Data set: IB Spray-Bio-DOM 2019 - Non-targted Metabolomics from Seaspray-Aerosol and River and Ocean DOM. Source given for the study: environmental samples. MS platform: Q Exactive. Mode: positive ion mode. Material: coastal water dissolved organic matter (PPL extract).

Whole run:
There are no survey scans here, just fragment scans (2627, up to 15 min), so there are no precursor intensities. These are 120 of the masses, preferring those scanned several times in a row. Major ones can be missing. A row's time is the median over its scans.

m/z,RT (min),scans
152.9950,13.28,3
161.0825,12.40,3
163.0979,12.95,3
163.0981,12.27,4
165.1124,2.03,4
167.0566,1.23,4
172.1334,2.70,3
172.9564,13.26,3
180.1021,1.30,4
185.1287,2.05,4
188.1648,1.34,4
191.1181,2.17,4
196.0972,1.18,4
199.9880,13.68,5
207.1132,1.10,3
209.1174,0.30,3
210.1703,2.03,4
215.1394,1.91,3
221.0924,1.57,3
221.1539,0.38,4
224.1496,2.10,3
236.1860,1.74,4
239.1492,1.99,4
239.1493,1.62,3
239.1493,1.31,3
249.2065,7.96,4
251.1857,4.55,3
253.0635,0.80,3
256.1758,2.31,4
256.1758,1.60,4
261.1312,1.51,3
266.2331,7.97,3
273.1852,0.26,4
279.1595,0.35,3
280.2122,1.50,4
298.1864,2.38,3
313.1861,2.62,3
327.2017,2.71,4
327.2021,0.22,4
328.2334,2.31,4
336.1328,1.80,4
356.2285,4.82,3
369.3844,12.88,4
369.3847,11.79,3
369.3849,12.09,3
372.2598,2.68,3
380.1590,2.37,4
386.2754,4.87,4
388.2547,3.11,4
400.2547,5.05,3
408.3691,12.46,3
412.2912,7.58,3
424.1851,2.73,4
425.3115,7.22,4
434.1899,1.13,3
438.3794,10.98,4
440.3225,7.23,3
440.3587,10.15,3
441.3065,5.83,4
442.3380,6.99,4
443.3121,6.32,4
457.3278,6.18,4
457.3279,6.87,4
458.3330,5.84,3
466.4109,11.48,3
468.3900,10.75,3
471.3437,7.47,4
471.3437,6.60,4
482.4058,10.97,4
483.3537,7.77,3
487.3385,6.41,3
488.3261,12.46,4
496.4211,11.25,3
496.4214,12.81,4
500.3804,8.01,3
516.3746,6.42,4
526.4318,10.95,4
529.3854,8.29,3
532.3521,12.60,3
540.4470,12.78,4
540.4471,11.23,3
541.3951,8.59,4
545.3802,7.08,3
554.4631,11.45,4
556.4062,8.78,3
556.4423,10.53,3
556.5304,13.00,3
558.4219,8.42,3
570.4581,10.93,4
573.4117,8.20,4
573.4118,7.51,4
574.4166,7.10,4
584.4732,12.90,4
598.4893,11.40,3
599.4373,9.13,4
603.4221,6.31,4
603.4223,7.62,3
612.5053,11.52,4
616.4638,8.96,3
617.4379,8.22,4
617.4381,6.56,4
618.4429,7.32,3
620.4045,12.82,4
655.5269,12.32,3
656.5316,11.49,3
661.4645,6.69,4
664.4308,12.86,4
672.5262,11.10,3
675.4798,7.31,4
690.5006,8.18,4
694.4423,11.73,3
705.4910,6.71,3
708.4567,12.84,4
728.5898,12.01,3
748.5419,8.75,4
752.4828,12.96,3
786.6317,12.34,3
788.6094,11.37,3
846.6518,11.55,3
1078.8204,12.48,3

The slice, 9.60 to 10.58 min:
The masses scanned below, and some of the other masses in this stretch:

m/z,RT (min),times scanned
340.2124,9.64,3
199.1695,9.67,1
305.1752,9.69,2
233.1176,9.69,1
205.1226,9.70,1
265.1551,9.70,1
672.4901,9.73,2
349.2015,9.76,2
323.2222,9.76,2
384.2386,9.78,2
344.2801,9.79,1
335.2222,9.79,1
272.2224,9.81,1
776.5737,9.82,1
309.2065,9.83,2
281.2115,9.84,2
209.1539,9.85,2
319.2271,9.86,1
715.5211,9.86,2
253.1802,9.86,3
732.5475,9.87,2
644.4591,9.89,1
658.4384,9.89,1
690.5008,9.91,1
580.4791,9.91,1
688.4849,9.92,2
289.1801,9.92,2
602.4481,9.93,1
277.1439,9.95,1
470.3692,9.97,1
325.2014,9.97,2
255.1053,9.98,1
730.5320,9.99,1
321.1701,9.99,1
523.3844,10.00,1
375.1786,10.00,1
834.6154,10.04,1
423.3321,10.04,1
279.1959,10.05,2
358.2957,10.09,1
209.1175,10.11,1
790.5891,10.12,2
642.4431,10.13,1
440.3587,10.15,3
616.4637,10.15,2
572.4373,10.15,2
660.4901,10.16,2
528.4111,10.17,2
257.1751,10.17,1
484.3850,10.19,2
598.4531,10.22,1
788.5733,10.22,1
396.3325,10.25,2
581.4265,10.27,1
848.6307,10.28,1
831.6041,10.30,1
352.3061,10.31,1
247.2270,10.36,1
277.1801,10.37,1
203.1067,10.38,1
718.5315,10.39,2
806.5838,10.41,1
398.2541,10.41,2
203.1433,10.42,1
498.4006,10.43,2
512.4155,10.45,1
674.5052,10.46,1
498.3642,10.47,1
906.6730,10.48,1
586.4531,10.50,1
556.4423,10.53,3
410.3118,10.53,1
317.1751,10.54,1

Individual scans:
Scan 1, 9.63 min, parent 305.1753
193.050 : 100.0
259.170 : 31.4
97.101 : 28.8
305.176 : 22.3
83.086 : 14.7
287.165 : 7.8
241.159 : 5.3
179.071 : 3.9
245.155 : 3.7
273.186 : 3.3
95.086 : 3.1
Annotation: Composition C18H25O4+; not identified further.
Peak formulas, by exact mass: 83.086 = C6H11+; 97.101 = C7H13+; 193.050 = C10H9O4+; 241.159 = C17H21O+; 259.170 = C17H23O2+; 287.165 = C18H23O3+; 305.176 = C18H25O4+ precursor

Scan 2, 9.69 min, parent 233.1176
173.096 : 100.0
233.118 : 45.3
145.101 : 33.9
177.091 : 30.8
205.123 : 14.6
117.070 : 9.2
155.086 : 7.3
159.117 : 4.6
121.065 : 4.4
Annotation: Composition C14H17O3+; not identified further.
Peak formulas, by exact mass: 117.070 = C9H9+; 121.065 = C8H9O+; 145.101 = C11H13+; 155.086 = C12H11+; 159.117 = C12H15+; 173.096 = C12H13O+; 177.091 = C11H13O2+; 205.123 = C13H17O2+; 233.118 = C14H17O3+ precursor

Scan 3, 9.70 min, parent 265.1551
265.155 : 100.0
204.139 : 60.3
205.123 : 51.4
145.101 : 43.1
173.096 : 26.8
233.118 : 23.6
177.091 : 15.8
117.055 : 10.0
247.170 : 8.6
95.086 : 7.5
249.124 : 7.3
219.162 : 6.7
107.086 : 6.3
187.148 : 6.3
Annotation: Best ion formula, uncertain: C14H21N2O3+.
Peak formulas, by exact mass: 95.086 = C7H11+; 107.086 = C8H11+; 117.055 = C5H9O3+; 145.101 = C11H13+; 173.096 = C12H13O+; 177.091 = C11H13O2+; 204.139 = C13H18NO+; 205.123 = C13H17O2+; 249.124 = C13H17N2O3+; 265.155 = C14H21N2O3+ precursor

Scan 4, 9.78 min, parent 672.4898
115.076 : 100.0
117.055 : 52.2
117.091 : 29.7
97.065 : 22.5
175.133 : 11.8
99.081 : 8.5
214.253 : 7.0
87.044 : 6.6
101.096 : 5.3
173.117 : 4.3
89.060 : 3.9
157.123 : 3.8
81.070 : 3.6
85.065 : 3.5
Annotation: C33H70NO12+; most likely C33H66O12 as [M+NH4]+. No structure assigned.
Possible structures for C33H66O12 [M+NH4]+ (probability): CC(O)COC(C)COC(C)COC(C)COC(C)COC(C)COC(C)COC(C)COC(C)COC(C)COCC1CO1 (in silico) (0.10); other (0.90)
Peak formulas, by exact mass: 87.044 = C4H7O2+; 97.065 = C6H9O+; 99.081 = C6H11O+; 101.096 = C6H13O+; 115.076 = C6H11O2+; 117.055 = C5H9O3+; 117.091 = C6H13O2+; 173.117 = C9H17O3+; 175.133 = C9H19O3+; 214.253 = C14H32N+

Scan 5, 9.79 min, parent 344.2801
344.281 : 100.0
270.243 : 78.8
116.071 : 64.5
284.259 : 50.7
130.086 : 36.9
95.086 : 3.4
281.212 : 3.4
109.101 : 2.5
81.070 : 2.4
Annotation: Composition C19H38NO4+; not identified further.
Peak formulas, by exact mass: 95.086 = C7H11+; 116.071 = C5H10NO2+; 130.086 = C6H12NO2+; 270.243 = C16H32NO2+; 281.212 = C17H29O3+; 284.259 = C17H34NO2+; 344.281 = C19H38NO4+ precursor

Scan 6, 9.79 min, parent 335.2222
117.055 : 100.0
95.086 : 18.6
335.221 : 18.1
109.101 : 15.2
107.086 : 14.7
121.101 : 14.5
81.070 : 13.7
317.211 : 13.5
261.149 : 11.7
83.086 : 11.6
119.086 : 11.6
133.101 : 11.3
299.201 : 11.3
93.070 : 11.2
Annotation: Composition C20H31O4+; not identified further.
Peak formulas, by exact mass: 81.070 = C6H9+; 83.086 = C6H11+; 93.070 = C7H9+; 95.086 = C7H11+; 107.086 = C8H11+; 109.101 = C8H13+; 117.055 = C5H9O3+; 119.086 = C9H11+; 121.101 = C9H13+; 261.149 = C16H21O3+; 299.201 = C20H27O2+; 317.211 = C20H29O3+; 335.221 = C20H31O4+ precursor

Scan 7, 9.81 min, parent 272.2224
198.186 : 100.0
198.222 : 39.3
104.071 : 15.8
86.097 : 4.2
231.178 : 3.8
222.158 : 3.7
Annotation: C15H30NO3+; most likely C15H29NO3 as [M+H]+. No structure assigned.
Peak formulas, by exact mass: 86.097 = C5H12N+; 104.071 = C4H10NO2+; 198.186 = C12H24NO+; 198.222 = C13H28N+

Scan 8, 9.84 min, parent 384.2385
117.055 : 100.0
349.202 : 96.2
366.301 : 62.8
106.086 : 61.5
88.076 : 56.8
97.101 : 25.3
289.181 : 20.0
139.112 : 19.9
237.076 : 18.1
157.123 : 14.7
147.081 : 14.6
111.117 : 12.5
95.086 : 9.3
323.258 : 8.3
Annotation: Composition C20H34NO6+; not identified further. This scan alone may not settle the call.
Peak formulas, by exact mass: 95.086 = C7H11+; 97.101 = C7H13+; 111.117 = C8H15+; 117.055 = C5H9O3+; 139.112 = C9H15O+; 147.081 = C10H11O+; 157.123 = C9H17O2+; 289.181 = C18H25O3+; 349.202 = C20H29O5+

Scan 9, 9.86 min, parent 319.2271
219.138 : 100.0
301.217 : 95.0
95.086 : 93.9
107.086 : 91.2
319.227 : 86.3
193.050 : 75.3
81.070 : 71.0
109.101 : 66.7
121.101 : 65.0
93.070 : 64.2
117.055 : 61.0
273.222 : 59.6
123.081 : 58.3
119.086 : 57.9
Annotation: Composition C20H31O3+; not identified further.
Peak formulas, by exact mass: 81.070 = C6H9+; 93.070 = C7H9+; 95.086 = C7H11+; 107.086 = C8H11+; 109.101 = C8H13+; 117.055 = C5H9O3+; 119.086 = C9H11+; 121.101 = C9H13+; 123.081 = C8H11O+; 219.138 = C14H19O2+; 273.222 = C19H29O+; 301.217 = C20H29O2+; 319.227 = C20H31O3+ precursor

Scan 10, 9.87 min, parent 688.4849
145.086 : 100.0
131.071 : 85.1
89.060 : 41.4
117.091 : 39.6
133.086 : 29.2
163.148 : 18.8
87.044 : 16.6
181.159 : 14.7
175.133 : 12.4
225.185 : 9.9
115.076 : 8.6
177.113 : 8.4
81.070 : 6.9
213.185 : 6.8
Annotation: C33H70NO13+; most likely C33H66O13 as [M+NH4]+. No structure assigned.
Peak formulas, by exact mass: 81.070 = C6H9+; 87.044 = C4H7O2+; 89.060 = C4H9O2+; 115.076 = C6H11O2+; 117.091 = C6H13O2+; 131.071 = C6H11O3+; 145.086 = C7H13O3+; 163.148 = C12H19+; 175.133 = C9H19O3+; 177.113 = C8H17O4+; 181.159 = C12H21O+; 213.185 = C13H25O2+; 225.185 = C14H25O2+

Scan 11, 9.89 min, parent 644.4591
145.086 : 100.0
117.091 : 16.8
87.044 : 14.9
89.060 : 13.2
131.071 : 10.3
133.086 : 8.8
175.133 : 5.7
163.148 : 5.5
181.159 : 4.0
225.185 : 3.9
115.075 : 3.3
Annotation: C31H66NO12+; most likely C31H62O12 as [M+NH4]+. No structure assigned.
Peak formulas, by exact mass: 87.044 = C4H7O2+; 89.060 = C4H9O2+; 117.091 = C6H13O2+; 131.071 = C6H11O3+; 145.086 = C7H13O3+; 163.148 = C12H19+; 175.133 = C9H19O3+; 181.159 = C12H21O+

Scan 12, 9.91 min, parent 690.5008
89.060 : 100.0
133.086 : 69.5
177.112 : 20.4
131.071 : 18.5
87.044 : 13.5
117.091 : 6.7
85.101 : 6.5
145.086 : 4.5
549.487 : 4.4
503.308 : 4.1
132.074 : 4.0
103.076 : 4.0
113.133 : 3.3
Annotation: C33H72NO13+; most likely C33H68O13 as [M+NH4]+. No structure assigned.
Possible structures for C33H68O13 [M+NH4]+ (probability): CCCCCCCCCOCCOCCOCCOCCOCCOCCOCCOCCOCCOCCOCCOCCO (0.53); other (0.47)
Peak formulas, by exact mass: 85.101 = C6H13+; 87.044 = C4H7O2+; 89.060 = C4H9O2+; 103.076 = C5H11O2+; 117.091 = C6H13O2+; 131.071 = C6H11O3+; 145.086 = C7H13O3+; 177.112 = C8H17O4+; 503.308 = C22H47O12+

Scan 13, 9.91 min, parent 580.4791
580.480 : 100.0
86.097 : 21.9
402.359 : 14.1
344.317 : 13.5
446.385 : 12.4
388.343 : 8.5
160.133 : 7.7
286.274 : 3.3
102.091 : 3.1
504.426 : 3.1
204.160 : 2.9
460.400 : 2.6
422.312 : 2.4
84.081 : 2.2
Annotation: Formula candidates: C31H66NO8+, score 0.86. If C31H66NO8+: fragment formulas: 504.426 C28H58NO6+, 460.400 C26H54NO5+, 446.385 C25H52NO5+, 422.312 C21H44NO7+, 402.359 C23H48NO4+, 388.343 C22H46NO4+, 344.317 C20H42NO3+, 286.274 C17H36NO2+, 204.160 C10H22NO3+, 160.133 C8H18NO2+.

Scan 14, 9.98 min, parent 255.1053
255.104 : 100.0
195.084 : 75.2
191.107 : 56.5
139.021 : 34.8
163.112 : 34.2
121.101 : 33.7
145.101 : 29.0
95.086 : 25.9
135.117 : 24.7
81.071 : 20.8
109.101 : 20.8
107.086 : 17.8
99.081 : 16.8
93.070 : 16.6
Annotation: Best ion formula, uncertain: C13H19O3S+.
Peak formulas, by exact mass: 93.070 = C7H9+; 95.086 = C7H11+; 99.081 = C6H11O+; 107.086 = C8H11+; 109.101 = C8H13+; 121.101 = C9H13+; 135.117 = C10H15+; 139.021 = C7H7OS+; 145.101 = C11H13+; 163.112 = C11H15O+; 191.107 = C12H15O2+; 195.084 = C11H15OS+; 255.104 = C13H19O3S+ precursor

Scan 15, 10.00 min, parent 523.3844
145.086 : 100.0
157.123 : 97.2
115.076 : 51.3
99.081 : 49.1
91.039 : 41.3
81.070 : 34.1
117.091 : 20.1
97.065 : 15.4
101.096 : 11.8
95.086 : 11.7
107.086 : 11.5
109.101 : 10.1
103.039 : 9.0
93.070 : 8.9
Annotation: Composition C27H55O9+; not identified further. This ion alone may not settle the call.
Peak formulas, by exact mass: 81.070 = C6H9+; 91.039 = C3H7O3+; 93.070 = C7H9+; 95.086 = C7H11+; 97.065 = C6H9O+; 99.081 = C6H11O+; 101.096 = C6H13O+; 103.039 = C4H7O3+; 107.086 = C8H11+; 109.101 = C8H13+; 115.076 = C6H11O2+; 117.091 = C6H13O2+; 145.086 = C7H13O3+; 157.123 = C9H17O2+

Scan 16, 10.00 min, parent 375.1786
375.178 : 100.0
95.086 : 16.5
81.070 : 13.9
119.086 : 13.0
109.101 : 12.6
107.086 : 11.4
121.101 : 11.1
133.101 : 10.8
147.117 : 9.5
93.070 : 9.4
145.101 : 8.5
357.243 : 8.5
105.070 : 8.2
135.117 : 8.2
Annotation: C19H28NaO6+; most likely C19H28O6 as [M+Na]+. No structure assigned.
Peak formulas, by exact mass: 81.070 = C6H9+; 93.070 = C7H9+; 95.086 = C7H11+; 105.070 = C8H9+; 107.086 = C8H11+; 109.101 = C8H13+; 119.086 = C9H11+; 121.101 = C9H13+; 135.117 = C10H15+; 145.101 = C11H13+; 147.117 = C11H15+; 375.178 = C19H28NaO6+ precursor

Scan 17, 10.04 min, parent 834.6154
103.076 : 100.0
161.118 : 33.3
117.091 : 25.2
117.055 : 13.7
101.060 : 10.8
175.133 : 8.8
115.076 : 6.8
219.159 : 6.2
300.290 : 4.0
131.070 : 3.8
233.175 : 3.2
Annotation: Best ion formula, uncertain: C41H88NO15+.
Possible structures for C41H84O15 [M+NH4]+ (probability): CCOCC(O)COC(C)COC(C)COC(C)COC(C)COC(C)COC(C)COC(C)COC(C)COC(C)COC(C)COC(C)COC(C)CO (0.11); CC(O)COC(C)COC(C)COC(C)COC(C)COC(C)COC(C)COC(C)COC(C)COC(C)COC(C)COC(C)COC(C)COCCO (in silico) (0.09); CC(CO)OCC(C)OCC(C)OCC(C)OCC(C)OCC(C)OCC(C)OCC(C)OCC(C)OCC(C)OCC(C)OCC(C)OCC(C)OCCO (in silico) (0.04); other (0.76)
Peak formulas, by exact mass: 101.060 = C5H9O2+; 103.076 = C5H11O2+; 115.076 = C6H11O2+; 117.055 = C5H9O3+; 117.091 = C6H13O2+; 161.118 = C8H17O3+; 175.133 = C9H19O3+; 219.159 = C11H23O4+

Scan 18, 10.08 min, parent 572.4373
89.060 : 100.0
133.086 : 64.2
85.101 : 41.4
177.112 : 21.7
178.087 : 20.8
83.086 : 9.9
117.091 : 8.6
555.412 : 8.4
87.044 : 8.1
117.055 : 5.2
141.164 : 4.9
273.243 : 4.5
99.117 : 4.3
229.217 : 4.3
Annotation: Composition C28H62NO10+; not identified further.
Peak formulas, by exact mass: 83.086 = C6H11+; 85.101 = C6H13+; 87.044 = C4H7O2+; 89.060 = C4H9O2+; 99.117 = C7H15+; 117.055 = C5H9O3+; 117.091 = C6H13O2+; 141.164 = C10H21+; 177.112 = C8H17O4+; 178.087 = C10H12NO2+; 229.217 = C14H29O2+; 273.243 = C16H33O3+; 555.412 = C28H59O10+

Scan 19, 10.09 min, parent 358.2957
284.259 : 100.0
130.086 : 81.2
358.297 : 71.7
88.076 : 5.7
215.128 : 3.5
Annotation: Composition C20H40NO4+; not identified further.
Peak formulas, by exact mass: 88.076 = C4H10NO+; 130.086 = C6H12NO2+; 284.259 = C17H34NO2+; 358.297 = C20H40NO4+ precursor

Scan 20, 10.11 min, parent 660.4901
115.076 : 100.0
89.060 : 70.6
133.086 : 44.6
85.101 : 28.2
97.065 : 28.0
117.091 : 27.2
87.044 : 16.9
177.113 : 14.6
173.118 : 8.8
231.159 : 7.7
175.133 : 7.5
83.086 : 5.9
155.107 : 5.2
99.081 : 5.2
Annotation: C32H70NO12+; most likely C32H66O12 as [M+NH4]+. No structure assigned.
Peak formulas, by exact mass: 83.086 = C6H11+; 85.101 = C6H13+; 87.044 = C4H7O2+; 89.060 = C4H9O2+; 97.065 = C6H9O+; 99.081 = C6H11O+; 115.076 = C6H11O2+; 117.091 = C6H13O2+; 155.107 = C9H15O2+; 173.118 = C9H17O3+; 175.133 = C9H19O3+; 177.113 = C8H17O4+; 231.159 = C12H23O4+

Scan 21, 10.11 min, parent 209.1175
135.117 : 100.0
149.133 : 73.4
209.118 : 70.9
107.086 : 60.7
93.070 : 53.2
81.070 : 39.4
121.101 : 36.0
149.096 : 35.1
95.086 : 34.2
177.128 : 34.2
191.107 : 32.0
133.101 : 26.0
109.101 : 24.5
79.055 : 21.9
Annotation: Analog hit: 5-(6-Methyl-6-hydroxyheptyl)furan-2(5H)-one | CC(C)(O)CCCCCC1C=CC(=O)O1 | [M+H-H2O]+ | delta +13.9793 | +O -H2. That gives C12H17O3+. Treat the relationship as a lead only.
Peak formulas, by exact mass: 79.055 = C6H7+; 81.070 = C6H9+; 93.070 = C7H9+; 95.086 = C7H11+; 107.086 = C8H11+; 109.101 = C8H13+; 121.101 = C9H13+; 135.117 = C10H15+; 149.096 = C10H13O+; 191.107 = C12H15O2+; 209.118 = C12H17O3+ precursor

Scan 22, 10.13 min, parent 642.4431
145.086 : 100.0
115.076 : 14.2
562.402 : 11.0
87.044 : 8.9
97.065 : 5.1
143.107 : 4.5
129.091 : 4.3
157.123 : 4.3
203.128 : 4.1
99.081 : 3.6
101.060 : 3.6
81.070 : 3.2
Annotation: Best ion formula, uncertain: C31H64NO12+. This ion alone may not settle the call.
Peak formulas, by exact mass: 87.044 = C4H7O2+; 97.065 = C6H9O+; 115.076 = C6H11O2+; 129.091 = C7H13O2+; 143.107 = C8H15O2+; 145.086 = C7H13O3+; 157.123 = C9H17O2+; 203.128 = C10H19O4+

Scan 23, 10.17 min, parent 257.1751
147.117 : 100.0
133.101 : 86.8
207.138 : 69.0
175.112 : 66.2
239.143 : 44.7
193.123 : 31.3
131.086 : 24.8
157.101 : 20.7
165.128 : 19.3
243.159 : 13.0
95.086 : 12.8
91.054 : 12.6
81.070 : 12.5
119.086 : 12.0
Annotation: C14H25O4+; most likely C14H24O4 as [M+H]+. No structure assigned.
Peak formulas, by exact mass: 81.070 = C6H9+; 91.054 = C7H7+; 95.086 = C7H11+; 119.086 = C9H11+; 131.086 = C10H11+; 147.117 = C11H15+; 157.101 = C12H13+; 165.128 = C11H17O+; 175.112 = C12H15O+; 193.123 = C12H17O2+; 207.138 = C13H19O2+; 243.159 = C13H23O4+

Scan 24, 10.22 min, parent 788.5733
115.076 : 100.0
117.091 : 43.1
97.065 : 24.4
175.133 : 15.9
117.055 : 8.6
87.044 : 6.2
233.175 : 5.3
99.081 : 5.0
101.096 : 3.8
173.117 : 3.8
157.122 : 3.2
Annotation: Best ion formula, uncertain: C39H82NO14+.
Possible structures for C39H78O14 [M+NH4]+ (probability): CC(O)COC(C)COC(C)COC(C)COC(C)COC(C)COC(C)COC(C)COC(C)COC(C)COC(C)COC(C)COCC1CO1 (in silico) (0.16); other (0.84)
Peak formulas, by exact mass: 87.044 = C4H7O2+; 97.065 = C6H9O+; 99.081 = C6H11O+; 115.076 = C6H11O2+; 117.055 = C5H9O3+; 117.091 = C6H13O2+; 175.133 = C9H19O3+; 233.175 = C12H25O4+

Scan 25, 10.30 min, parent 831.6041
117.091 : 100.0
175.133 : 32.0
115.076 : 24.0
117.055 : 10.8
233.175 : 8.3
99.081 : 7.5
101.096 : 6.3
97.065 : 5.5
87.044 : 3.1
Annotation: Likely CC(O)COC(C)COC(C)COC(C)COC(C)COC(C)COC(C)COC(C)COC(C)COC(C)COC(C)COC(C)COC(C)COC(C)CO (C42H86O15, [M+H]+).
Possible structures for C42H86O15 [M+H]+ (probability): CC(O)COC(C)COC(C)COC(C)COC(C)COC(C)COC(C)COC(C)COC(C)COC(C)COC(C)COC(C)COC(C)COC(C)CO (0.74); OCCCOCCCOCCCOCCCOCCCOCCCOCCCOCCCOCCCOCCCOCCCOCCCOCCCOCCCO (0.03); other (0.23)
Peak formulas, by exact mass: 97.065 = C6H9O+; 99.081 = C6H11O+; 101.096 = C6H13O+; 115.076 = C6H11O2+; 117.055 = C5H9O3+; 117.091 = C6H13O2+; 175.133 = C9H19O3+; 233.175 = C12H25O4+

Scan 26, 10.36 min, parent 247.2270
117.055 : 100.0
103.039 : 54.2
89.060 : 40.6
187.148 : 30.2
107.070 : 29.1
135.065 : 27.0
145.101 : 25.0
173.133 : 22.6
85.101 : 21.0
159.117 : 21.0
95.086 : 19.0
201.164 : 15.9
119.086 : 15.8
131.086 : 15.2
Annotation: C14H31O3+; most likely C14H30O3 as [M+H]+. No structure assigned.

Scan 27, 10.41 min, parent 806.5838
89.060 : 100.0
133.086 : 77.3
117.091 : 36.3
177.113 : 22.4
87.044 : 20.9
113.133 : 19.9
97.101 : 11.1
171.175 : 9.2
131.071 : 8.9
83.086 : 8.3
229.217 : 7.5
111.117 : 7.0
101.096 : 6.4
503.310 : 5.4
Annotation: C39H84NO15+; most likely C39H80O15 as [M+NH4]+. No structure assigned.
Possible structures for C39H80O15 [M+NH4]+ (probability): CCCCCCCCCCCOCCOCCOCCOCCOCCOCCOCCOCCOCCOCCOCCOCCOCCOCCO (0.51); other (0.49)
Peak formulas, by exact mass: 83.086 = C6H11+; 87.044 = C4H7O2+; 89.060 = C4H9O2+; 97.101 = C7H13+; 101.096 = C6H13O+; 111.117 = C8H15+; 113.133 = C8H17+; 117.091 = C6H13O2+; 131.071 = C6H11O3+; 171.175 = C11H23O+; 177.113 = C8H17O4+; 229.217 = C14H29O2+

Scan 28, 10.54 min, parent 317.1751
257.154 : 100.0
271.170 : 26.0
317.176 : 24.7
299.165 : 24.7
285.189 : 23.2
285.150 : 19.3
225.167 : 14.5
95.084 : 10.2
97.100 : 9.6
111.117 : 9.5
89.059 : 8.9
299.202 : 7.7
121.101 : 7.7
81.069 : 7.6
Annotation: C19H25O4+; most likely C19H24O4 as [M+H]+. No structure assigned.
Peak formulas, by exact mass: 81.069 = C6H9+; 111.117 = C8H15+; 121.101 = C9H13+; 257.154 = C17H21O2+; 271.170 = C18H23O2+; 285.150 = C18H21O3+; 299.165 = C19H23O3+; 317.176 = C19H25O4+ precursor

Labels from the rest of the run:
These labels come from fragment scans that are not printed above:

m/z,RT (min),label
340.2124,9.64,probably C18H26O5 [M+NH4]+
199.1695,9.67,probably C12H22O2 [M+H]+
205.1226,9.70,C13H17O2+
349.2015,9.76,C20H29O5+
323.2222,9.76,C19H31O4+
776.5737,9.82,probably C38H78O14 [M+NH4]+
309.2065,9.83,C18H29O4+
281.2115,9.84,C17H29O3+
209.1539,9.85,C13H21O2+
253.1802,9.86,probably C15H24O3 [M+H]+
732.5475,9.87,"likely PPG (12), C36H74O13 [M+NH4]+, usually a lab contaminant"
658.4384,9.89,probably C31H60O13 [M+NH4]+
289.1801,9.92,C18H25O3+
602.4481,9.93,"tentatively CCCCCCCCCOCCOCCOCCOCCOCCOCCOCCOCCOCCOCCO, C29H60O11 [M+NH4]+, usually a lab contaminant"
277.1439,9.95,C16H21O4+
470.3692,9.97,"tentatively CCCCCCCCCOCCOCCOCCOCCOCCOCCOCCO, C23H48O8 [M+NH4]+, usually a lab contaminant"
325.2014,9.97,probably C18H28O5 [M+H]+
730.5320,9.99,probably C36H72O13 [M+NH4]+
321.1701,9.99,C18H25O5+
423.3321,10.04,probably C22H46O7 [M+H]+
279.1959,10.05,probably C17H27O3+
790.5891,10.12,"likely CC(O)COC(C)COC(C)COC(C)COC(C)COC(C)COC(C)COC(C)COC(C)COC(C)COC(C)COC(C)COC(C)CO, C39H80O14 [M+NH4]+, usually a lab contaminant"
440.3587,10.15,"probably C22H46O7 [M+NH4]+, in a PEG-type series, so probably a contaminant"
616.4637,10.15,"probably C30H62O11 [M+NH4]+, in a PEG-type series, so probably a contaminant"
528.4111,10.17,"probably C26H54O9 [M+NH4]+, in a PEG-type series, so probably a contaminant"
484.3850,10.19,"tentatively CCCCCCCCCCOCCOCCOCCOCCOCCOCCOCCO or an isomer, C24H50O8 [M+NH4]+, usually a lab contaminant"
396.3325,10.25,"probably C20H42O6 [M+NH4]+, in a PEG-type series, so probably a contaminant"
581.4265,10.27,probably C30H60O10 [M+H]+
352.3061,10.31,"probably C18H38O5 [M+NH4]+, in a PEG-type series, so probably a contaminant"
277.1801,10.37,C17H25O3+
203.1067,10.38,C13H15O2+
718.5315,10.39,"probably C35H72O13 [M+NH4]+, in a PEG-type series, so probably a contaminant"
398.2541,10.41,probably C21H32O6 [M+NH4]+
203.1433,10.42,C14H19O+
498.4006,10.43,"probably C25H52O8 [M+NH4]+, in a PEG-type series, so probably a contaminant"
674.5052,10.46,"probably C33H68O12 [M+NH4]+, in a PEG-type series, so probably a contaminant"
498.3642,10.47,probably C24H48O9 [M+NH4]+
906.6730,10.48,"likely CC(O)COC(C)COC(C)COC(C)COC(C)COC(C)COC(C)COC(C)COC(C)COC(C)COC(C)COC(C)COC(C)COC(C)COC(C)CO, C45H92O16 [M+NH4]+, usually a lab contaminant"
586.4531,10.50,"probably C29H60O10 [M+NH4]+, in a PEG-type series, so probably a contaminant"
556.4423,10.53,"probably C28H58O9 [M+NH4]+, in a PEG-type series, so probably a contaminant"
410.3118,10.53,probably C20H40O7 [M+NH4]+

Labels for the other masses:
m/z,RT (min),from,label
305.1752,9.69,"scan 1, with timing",probably [M+H-H2O]+ of the molecule that gives 340.2124 (C18H26O5)
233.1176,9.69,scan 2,C14H17O3+
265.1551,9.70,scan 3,tentatively C14H21N2O3+
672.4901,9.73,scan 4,probably C33H66O12 [M+NH4]+
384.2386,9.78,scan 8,probably C20H34NO6+
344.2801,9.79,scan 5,C19H38NO4+
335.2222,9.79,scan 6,C20H31O4+
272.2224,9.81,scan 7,probably C15H29NO3 [M+H]+
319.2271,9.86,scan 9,C20H31O3+
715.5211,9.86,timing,"probably [M+H]+ of the molecule that gives 732.5475 (likely PPG (12)), usually a lab contaminant"
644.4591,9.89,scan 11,probably C31H62O12 [M+NH4]+
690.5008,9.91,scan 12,probably C33H68O13 [M+NH4]+
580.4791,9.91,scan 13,not assigned
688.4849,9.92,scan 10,probably C33H66O13 [M+NH4]+
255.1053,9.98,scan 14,tentatively C13H19O3S+
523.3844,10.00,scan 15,probably C27H55O9+
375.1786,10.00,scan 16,probably C19H28O6 [M+Na]+
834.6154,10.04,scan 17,tentatively C41H88NO15+
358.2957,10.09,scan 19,C20H40NO4+
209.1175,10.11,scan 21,C12H17O3+
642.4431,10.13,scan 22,tentatively C31H64NO12+
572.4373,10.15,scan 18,"C28H62NO10+, in a PEG-type series, so probably a contaminant"
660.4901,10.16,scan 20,"probably C32H66O12 [M+NH4]+, in a PEG-type series, so probably a contaminant"
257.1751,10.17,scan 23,probably C14H24O4 [M+H]+
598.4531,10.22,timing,probably [M+NH4]+ of the molecule that gives 581.4265 (C30H60O10)
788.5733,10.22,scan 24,tentatively C39H82NO14+
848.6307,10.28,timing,"probably [M+NH4]+ of the molecule that gives 831.6041 (C42H86O15), usually a lab contaminant"
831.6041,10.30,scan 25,"likely CC(O)COC(C)COC(C)COC(C)COC(C)COC(C)COC(C)COC(C)COC(C)COC(C)COC(C)COC(C)COC(C)COC(C)CO, C42H86O15 [M+H]+, usually a lab contaminant"
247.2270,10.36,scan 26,probably C14H30O3 [M+H]+
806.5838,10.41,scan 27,probably C39H80O15 [M+NH4]+
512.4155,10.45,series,"likely a PEG-type polymer or detergent, in a series with steps of C2H4O"
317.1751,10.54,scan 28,probably C19H24O4 [M+H]+

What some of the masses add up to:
- At 9.64 min, 2 masses probably come from one molecule, C18H26O5: 340.2124 [M+NH4]+ and 305.1752 [M+H-H2O]+.
- At 9.87 min, 2 masses probably come from one molecule, likely PPG (12) (C36H74O13), usually a lab contaminant: 732.5475 [M+NH4]+ and 715.5211 [M+H]+.
- At 10.27 min, 2 masses probably come from one molecule, C30H60O10: 581.4265 [M+H]+ and 598.4531 [M+NH4]+.
- At 10.30 min, 2 masses probably come from one molecule, likely CC(O)COC(C)COC(C)COC(C)COC(C)COC(C)COC(C)COC(C)COC(C)COC(C)COC(C)COC(C)COC(C)COC(C)CO (C42H86O15), usually a lab contaminant: 831.6041 [M+H]+ and 848.6307 [M+NH4]+.